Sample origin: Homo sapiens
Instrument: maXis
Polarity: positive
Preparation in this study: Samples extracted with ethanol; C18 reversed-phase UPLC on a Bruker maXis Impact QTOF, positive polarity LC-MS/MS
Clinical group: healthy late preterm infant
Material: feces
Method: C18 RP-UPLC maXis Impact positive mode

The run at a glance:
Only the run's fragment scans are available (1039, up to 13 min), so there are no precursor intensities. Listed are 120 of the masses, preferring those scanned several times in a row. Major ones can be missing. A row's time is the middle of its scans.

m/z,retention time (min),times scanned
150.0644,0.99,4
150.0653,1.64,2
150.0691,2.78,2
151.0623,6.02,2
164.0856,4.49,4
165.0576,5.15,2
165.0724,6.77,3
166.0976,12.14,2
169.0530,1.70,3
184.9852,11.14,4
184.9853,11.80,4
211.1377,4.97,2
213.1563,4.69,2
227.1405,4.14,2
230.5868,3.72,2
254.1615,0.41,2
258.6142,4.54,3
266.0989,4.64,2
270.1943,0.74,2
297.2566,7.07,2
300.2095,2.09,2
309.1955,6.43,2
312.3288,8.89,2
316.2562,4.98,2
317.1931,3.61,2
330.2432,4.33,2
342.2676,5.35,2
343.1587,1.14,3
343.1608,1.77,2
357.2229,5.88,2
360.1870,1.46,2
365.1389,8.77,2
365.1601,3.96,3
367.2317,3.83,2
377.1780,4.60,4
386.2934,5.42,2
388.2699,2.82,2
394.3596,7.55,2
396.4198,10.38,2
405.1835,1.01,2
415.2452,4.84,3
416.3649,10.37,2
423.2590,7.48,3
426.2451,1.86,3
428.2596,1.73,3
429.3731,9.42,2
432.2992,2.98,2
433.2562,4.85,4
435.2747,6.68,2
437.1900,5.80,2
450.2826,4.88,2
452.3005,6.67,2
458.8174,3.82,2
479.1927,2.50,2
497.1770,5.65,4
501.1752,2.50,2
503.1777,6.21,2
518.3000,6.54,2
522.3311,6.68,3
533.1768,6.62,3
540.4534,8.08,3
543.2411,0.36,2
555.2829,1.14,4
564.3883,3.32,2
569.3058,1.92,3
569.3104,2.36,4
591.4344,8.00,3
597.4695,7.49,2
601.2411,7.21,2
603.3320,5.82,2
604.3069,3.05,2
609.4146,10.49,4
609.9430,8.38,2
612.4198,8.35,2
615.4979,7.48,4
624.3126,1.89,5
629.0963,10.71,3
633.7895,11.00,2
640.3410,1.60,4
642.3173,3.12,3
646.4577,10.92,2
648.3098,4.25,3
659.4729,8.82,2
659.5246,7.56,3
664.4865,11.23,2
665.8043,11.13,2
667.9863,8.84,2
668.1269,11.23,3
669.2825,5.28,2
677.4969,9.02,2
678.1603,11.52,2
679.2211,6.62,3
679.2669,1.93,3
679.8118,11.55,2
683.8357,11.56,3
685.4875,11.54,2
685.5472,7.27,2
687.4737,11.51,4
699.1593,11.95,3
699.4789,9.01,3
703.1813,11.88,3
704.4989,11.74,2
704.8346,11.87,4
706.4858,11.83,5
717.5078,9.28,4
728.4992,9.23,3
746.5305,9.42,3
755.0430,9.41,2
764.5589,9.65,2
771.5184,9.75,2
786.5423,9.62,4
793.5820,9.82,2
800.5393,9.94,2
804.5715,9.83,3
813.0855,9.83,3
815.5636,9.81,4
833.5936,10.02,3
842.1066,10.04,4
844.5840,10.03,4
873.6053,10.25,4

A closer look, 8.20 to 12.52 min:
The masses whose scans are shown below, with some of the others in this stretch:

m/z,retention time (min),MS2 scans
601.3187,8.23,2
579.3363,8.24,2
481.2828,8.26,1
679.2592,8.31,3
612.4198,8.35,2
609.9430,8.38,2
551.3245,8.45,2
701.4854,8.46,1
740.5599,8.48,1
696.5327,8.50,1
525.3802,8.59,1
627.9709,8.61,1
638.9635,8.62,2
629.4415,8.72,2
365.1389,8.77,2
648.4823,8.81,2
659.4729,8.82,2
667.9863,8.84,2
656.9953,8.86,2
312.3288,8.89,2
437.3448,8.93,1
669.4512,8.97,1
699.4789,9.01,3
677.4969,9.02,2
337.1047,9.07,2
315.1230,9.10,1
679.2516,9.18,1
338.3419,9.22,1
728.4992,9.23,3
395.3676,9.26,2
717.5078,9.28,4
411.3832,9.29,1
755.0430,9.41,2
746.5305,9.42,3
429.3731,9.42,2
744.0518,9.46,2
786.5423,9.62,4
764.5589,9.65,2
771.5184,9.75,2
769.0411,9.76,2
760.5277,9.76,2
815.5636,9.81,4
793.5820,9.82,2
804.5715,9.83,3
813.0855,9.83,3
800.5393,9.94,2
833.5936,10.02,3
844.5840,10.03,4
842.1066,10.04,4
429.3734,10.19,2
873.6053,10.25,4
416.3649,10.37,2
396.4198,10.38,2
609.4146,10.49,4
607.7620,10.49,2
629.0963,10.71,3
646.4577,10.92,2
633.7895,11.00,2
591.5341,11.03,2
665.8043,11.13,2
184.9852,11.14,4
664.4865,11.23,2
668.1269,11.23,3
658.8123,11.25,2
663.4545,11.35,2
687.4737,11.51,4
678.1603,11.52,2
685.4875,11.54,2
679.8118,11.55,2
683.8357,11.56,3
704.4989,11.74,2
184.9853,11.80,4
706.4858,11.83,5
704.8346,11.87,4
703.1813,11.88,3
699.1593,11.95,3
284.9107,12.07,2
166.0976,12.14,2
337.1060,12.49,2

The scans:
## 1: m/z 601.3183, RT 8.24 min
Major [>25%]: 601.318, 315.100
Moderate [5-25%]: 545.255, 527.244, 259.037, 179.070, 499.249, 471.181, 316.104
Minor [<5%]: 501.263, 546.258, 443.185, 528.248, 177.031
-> C28H51NaO10P+; most likely C28H51O10P as [M+Na]+. No structure assigned. A better scan would help confirm this.
Fragment ions: m/z 601.318 C28H51NaO10P+ precursor | m/z 545.255 C24H43NaO10P+ (loss of C4H8) | m/z 527.244 C24H41NaO9P+ (loss of C4H10O) | m/z 471.181 C20H33NaO9P+ (loss of C8H18O)

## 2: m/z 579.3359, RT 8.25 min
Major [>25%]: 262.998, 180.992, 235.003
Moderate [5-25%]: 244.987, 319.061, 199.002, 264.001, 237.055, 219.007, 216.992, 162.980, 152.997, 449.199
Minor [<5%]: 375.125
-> Comes out with scan 1, and together they fit one molecule, C28H51O10P, as [M+Na]+ there and [M+H]+ here. That would make the ion C28H52O10P+.

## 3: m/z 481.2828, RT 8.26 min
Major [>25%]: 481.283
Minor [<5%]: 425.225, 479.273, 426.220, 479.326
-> Tentative composition C32H37N2O2+. A better scan would help confirm this.

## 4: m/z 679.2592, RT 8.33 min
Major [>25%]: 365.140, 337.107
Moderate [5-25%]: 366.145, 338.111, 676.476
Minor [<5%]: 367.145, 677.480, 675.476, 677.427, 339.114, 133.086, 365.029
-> Candidate ion formulas, none certain: C33H43O15+ 0.37. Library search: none.

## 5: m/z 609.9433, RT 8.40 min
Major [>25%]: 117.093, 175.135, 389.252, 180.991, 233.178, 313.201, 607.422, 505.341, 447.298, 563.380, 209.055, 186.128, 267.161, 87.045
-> Low-mass fragments fit 117.093 C6H13O2+, 87.045 C4H7O2+. Formula: undetermined. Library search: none.

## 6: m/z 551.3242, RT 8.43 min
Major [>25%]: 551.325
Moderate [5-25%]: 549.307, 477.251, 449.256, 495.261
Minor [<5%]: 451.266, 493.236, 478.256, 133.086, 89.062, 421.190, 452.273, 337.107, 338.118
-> Tentative composition C33H44FN2O4+. A better scan would help confirm this.
Fragment ions: m/z 551.325 C33H44FN2O4+ precursor | m/z 495.261 C29H36FN2O4+ (loss of C4H8) | m/z 477.251 C29H34FN2O3+ (loss of C4H10O) | m/z 452.273 C32H35FN+ | m/z 421.190 C25H26FN2O3+ (loss of C8H18O) | m/z 338.118 C20H17FNO3+
Structure candidates for C33H43FN2O4 [M+H]+, most likely first: Cc1nc2c(cc(C3CCC(C)(C)CC3)n2C)c(-c2cc(F)c3c(c2C)CCCO3)c1C(OC(C)(C)C)C(=O)O 0.27 | other 0.73

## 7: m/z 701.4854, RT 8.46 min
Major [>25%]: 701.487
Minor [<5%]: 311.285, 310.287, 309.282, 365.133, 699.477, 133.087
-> Tentative composition C36H70NaO11+. A better scan would help confirm this.
Fragment ions: m/z 701.487 C36H70NaO11+ precursor | m/z 309.282 C20H37O2+ | m/z 133.087 C6H13O3+

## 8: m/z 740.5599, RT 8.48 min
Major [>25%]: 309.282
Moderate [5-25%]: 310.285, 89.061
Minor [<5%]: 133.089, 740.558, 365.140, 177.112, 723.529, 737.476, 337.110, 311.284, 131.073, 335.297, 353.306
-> Tentative composition C38H78NO12+. A better scan would help confirm this.
Fragment ions: m/z 740.558 C38H78NO12+ precursor | m/z 309.282 C20H37O2+ | m/z 89.061 C4H9O2+
Structure candidates for C38H74O12 [M+NH4]+, most likely first: CCCCCCCCC=CCCCCCCCC(=O)OCCOCCOCCOCCOCCOCCOCCOCCOCCOCCO (in silico) 0.14 | other 0.86

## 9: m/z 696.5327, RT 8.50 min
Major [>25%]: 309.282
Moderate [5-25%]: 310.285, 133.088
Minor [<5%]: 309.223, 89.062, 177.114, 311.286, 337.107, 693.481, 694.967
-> Tentatively CCCCCCCCC=CCCCCCCCC(=O)OCCOCCOCCOCCOCCOCCOCCOCCOCCO or a related isomer (C36H70O11, [M+NH4]+).
Fragment ions: m/z 309.282 C20H37O2+

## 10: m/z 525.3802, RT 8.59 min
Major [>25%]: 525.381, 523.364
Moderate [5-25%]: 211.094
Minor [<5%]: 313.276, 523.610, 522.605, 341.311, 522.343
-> C28H54NaO7+; most likely C28H54O7 as [M+Na]+. No structure assigned.

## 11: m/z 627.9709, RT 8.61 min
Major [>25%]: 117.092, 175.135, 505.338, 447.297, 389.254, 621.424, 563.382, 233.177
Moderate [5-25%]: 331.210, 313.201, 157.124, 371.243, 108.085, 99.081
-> Low-mass fragments fit 157.124 C9H17O2+. Formula: undetermined. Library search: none.

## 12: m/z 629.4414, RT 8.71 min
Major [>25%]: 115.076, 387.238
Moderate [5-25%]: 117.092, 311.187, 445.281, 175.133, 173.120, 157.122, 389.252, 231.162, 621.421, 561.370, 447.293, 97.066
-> Tentative composition C36H62NaO7+. A better scan would help confirm this.
Fragment ions: m/z 311.187 C17H27O5+ | m/z 231.162 C12H23O4+ | m/z 175.133 C9H19O3+ | m/z 157.122 C9H17O2+ | m/z 117.092 C6H13O2+ | m/z 115.076 C6H11O2+ | m/z 97.066 C6H9O+

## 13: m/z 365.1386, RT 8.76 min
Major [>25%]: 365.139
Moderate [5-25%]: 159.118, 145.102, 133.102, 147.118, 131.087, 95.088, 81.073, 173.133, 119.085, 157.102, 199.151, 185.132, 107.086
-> Tentative composition C22H21O5+.
Fragment ions: m/z 365.139 C22H21O5+ precursor | m/z 185.132 C14H17+ (loss of C8H4O5) | m/z 159.118 C12H15+ | m/z 157.102 C12H13+ | m/z 147.118 C11H15+ | m/z 145.102 C11H13+ | m/z 133.102 C10H13+ | m/z 131.087 C10H11+ | m/z 119.085 C9H11+ | m/z 107.086 C8H11+

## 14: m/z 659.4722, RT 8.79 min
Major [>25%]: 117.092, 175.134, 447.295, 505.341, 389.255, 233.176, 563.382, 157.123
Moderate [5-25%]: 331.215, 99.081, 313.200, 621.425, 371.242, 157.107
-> Candidate ion formulas, none certain: C36H67O10+ 0.34. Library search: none.

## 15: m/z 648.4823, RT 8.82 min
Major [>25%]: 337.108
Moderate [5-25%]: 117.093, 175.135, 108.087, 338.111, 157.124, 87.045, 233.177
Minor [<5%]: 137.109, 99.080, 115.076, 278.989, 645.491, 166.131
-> Low-mass fragments fit 157.124 C9H17O2+, 117.093 C6H13O2+, 87.045 C4H7O2+. Formula: undetermined. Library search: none.

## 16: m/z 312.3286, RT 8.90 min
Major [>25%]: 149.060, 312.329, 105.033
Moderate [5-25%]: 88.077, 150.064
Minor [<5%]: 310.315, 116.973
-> Composition C20H42NO+; not identified further. A better scan would help confirm this.

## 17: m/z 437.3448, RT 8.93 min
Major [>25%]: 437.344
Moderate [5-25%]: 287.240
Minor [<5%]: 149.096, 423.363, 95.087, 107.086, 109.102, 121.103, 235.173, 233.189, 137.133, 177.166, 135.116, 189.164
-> Composition C30H45O2+; not identified further. Class: Prenol lipids. A better scan would help confirm this.
Fragment ions: m/z 437.344 C30H45O2+ precursor | m/z 287.240 C20H31O+ (loss of C10H14O) | m/z 233.189 C16H25O+ | m/z 189.164 C14H21+ | m/z 177.166 C13H21+ | m/z 149.096 C10H13O+ | m/z 137.133 C10H17+ | m/z 135.116 C10H15+ | m/z 121.103 C9H13+ | m/z 109.102 C8H13+ | m/z 107.086 C8H11+ | m/z 95.087 C7H11+
Structure candidates for C30H44O2 [M+H]+, most likely first: CC1CCC2(C)CCC3(C)C(=CC(=O)C4C5(C)C=CC(=O)C(C)(C)C5CCC43C)C2C1C (in silico) 0.05 | CC1(C)CCC2(C)CCC3(C)C(=CC(=O)C4C5(C)C=CC(=O)C(C)(C)C5CCC43C)C2C1 (in silico) 0.05 | other 0.90

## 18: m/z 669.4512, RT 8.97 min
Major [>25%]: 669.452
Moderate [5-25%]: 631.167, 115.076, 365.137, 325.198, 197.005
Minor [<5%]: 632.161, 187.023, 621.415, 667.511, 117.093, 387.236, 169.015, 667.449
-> Tentative composition C35H67NaO8P+. This ion alone may not settle the call.

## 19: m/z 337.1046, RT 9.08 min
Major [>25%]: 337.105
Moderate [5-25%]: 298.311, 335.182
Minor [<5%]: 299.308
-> Tentative composition C18H18NaO5+. A better scan would help confirm this.

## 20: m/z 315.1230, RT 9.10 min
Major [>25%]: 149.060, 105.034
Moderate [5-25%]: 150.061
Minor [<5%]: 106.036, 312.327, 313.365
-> [M+H]+ of C18H18O5; probably Diethylene glycol dibenzoate, O=C(OCCOCCOC(=O)c1ccccc1)c1ccccc1 or a near isomer.
Fragment ions: m/z 149.060 C9H9O2+ (loss of C9H10O3) | m/z 105.034 C7H5O+
Structure candidates for C18H18O5 [M+H]+, most likely first: Diethylene glycol dibenzoate, O=C(OCCOCCOC(=O)c1ccccc1)c1ccccc1 0.42 | other 0.58

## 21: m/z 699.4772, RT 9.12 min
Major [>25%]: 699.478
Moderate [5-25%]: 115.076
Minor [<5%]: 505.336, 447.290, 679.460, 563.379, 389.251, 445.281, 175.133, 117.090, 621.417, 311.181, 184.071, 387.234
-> Formula: undetermined. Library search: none.

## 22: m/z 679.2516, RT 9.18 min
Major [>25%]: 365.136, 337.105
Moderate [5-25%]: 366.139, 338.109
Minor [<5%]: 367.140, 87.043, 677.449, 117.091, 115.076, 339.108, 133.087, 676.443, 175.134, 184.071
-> Candidate ion formulas, none certain: C40H39O10+ 0.13. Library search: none.

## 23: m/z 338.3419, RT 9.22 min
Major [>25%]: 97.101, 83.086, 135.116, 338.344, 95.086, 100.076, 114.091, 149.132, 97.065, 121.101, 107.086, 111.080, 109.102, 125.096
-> C22H44NO+; most likely C22H43NO as [M+H]+. No structure assigned. Class: Fatty Acyls.
Fragment ions: m/z 338.344 C22H44NO+ precursor | m/z 149.132 C11H17+ | m/z 135.116 C10H15+ | m/z 125.096 C8H13O+ | m/z 121.101 C9H13+ | m/z 114.091 C6H12NO+ | m/z 111.080 C7H11O+ | m/z 109.102 C8H13+ | m/z 107.086 C8H11+ | m/z 100.076 C5H10NO+ | m/z 97.101 C7H13+ | m/z 97.065 C6H9O+ | m/z 95.086 C7H11+ | m/z 83.086 C6H11+

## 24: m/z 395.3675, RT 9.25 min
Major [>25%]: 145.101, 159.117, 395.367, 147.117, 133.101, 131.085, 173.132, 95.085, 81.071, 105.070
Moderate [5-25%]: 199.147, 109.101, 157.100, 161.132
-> C29H47+; most likely C29H50O2 as [M+H-2H2O]+. No structure assigned.
Fragment ions: m/z 395.367 C29H47+ precursor | m/z 199.147 C15H19+ (loss of C14H28) | m/z 173.132 C13H17+ | m/z 161.132 C12H17+ | m/z 159.117 C12H15+ | m/z 157.100 C12H13+ | m/z 147.117 C11H15+ | m/z 145.101 C11H13+ | m/z 133.101 C10H13+ | m/z 131.085 C10H11+ | m/z 109.101 C8H13+ | m/z 105.070 C8H9+ | m/z 95.085 C7H11+ | m/z 81.071 C6H9+

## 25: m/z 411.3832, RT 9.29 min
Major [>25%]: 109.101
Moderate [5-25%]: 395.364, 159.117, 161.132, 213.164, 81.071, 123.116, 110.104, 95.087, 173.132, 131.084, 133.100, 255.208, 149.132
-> C26H51O3+; most likely C26H50O3 as [M+H]+. No structure assigned. A better scan would help confirm this.
Fragment ions: m/z 173.132 C13H17+ | m/z 161.132 C12H17+ | m/z 159.117 C12H15+ | m/z 149.132 C11H17+ | m/z 133.100 C10H13+ | m/z 131.084 C10H11+ | m/z 123.116 C9H15+ | m/z 109.101 C8H13+ | m/z 95.087 C7H11+ | m/z 81.071 C6H9+

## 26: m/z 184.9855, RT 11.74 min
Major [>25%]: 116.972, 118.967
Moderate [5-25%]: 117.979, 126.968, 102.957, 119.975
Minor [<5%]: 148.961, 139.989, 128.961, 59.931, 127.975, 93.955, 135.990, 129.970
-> Reads as inorganic or metal-containing ion.

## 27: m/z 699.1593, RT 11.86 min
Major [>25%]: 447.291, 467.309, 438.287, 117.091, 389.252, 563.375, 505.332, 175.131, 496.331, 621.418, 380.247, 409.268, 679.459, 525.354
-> Formula: undetermined. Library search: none.

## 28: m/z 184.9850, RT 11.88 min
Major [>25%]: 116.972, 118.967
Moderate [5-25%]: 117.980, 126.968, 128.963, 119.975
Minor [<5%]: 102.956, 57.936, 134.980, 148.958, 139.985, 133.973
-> Reads as inorganic or metal-containing ion.

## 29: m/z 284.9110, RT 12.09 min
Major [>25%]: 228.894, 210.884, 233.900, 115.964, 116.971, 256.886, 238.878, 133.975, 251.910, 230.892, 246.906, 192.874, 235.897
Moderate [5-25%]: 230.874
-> Reads as inorganic or metal-containing ion.

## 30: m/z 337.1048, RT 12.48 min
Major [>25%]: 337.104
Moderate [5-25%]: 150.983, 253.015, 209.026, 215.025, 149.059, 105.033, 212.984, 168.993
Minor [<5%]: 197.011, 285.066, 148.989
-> Tentative composition C18H18NaO5+. A better scan would help confirm this.

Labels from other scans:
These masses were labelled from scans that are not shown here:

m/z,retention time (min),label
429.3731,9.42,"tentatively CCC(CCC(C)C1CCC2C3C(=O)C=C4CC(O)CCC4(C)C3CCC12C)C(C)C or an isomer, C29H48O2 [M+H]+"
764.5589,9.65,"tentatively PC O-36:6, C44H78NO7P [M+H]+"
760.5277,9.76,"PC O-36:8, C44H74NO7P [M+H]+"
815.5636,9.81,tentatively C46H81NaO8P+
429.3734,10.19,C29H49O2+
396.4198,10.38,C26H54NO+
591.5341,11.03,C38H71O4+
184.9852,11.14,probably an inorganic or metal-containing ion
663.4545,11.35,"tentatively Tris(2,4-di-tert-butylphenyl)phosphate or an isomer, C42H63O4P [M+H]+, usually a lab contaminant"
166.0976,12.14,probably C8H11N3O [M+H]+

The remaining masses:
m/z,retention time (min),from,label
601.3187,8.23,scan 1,probably C28H51O10P [M+Na]+
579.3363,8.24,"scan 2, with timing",probably [M+H]+ of the molecule that gives 601.3187 (C28H51O10P)
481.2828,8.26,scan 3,tentatively C32H37N2O2+
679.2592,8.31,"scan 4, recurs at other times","not assigned (perhaps background, or a peak's tail)"
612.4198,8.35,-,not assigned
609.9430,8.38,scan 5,not assigned
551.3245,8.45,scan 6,tentatively C33H44FN2O4+
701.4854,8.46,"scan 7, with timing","probably [M+Na]+ of the molecule that gives 696.5327 (C36H70O11), usually a lab contaminant"
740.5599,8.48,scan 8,tentatively C38H78NO12+
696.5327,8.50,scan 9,"tentatively CCCCCCCCC=CCCCCCCCC(=O)OCCOCCOCCOCCOCCOCCOCCOCCOCCO or an isomer, C36H70O11 [M+NH4]+, usually a lab contaminant"
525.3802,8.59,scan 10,probably C28H54O7 [M+Na]+
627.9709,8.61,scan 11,not assigned
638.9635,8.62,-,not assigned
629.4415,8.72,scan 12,tentatively C36H62NaO7+
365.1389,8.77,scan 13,tentatively C22H21O5+
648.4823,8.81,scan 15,not assigned
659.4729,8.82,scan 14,not assigned
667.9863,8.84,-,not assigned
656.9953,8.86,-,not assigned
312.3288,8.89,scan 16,probably C20H42NO+
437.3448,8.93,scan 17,probably C30H45O2+
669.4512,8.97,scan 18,tentatively C35H67NaO8P+
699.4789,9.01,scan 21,not assigned
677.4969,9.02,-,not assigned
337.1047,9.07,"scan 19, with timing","probably [M+Na]+ of the molecule that gives 315.1230 (likely Diethylene glycol dibenzoate or an isomer), usually a lab contaminant"
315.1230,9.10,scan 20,"likely Diethylene glycol dibenzoate or an isomer, C18H18O5 [M+H]+, usually a lab contaminant"
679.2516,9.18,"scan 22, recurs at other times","not assigned (perhaps background, or a peak's tail)"
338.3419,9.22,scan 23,probably C22H43NO [M+H]+
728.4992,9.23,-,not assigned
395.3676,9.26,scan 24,probably C29H50O2 [M+H-2H2O]+
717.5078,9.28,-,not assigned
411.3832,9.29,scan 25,probably C26H50O3 [M+H]+
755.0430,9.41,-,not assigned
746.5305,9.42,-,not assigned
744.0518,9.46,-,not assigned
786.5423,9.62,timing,probably [M+Na]+ of the molecule that gives 764.5589 (tentatively PC O-36:6)
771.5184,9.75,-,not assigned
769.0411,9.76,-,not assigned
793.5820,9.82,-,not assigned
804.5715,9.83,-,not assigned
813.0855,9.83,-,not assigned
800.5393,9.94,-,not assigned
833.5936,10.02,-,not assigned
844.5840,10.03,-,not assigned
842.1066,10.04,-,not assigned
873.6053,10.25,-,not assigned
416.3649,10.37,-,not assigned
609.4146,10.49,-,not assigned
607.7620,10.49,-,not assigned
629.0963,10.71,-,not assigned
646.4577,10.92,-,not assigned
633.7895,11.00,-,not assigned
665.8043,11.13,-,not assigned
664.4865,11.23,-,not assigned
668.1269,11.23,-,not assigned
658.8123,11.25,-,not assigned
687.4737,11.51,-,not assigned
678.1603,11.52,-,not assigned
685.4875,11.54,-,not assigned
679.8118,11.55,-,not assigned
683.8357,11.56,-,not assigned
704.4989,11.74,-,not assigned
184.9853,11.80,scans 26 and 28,probably an inorganic or metal-containing ion
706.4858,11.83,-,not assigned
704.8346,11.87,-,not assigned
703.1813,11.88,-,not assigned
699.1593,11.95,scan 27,not assigned
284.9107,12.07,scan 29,probably an inorganic or metal-containing ion
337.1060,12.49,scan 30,tentatively C18H18NaO5+

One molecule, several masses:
- At 8.23 min, 2 masses probably come from one molecule, C28H51O10P: 601.3187 [M+Na]+ and 579.3363 [M+H]+.
- At 8.50 min, 2 masses probably come from one molecule, tentatively CCCCCCCCC=CCCCCCCCC(=O)OCCOCCOCCOCCOCCOCCOCCOCCOCCO or an isomer (C36H70O11), usually a lab contaminant: 696.5327 [M+NH4]+ and 701.4854 [M+Na]+.
- At 9.10 min, 2 masses probably come from one molecule, likely Diethylene glycol dibenzoate or an isomer (C18H18O5), usually a lab contaminant: 315.1230 [M+H]+ and 337.1047 [M+Na]+.
- At 9.65 min, 2 masses probably come from one molecule, tentatively PC O-36:6 (C44H78NO7P): 764.5589 [M+H]+ and 786.5423 [M+Na]+.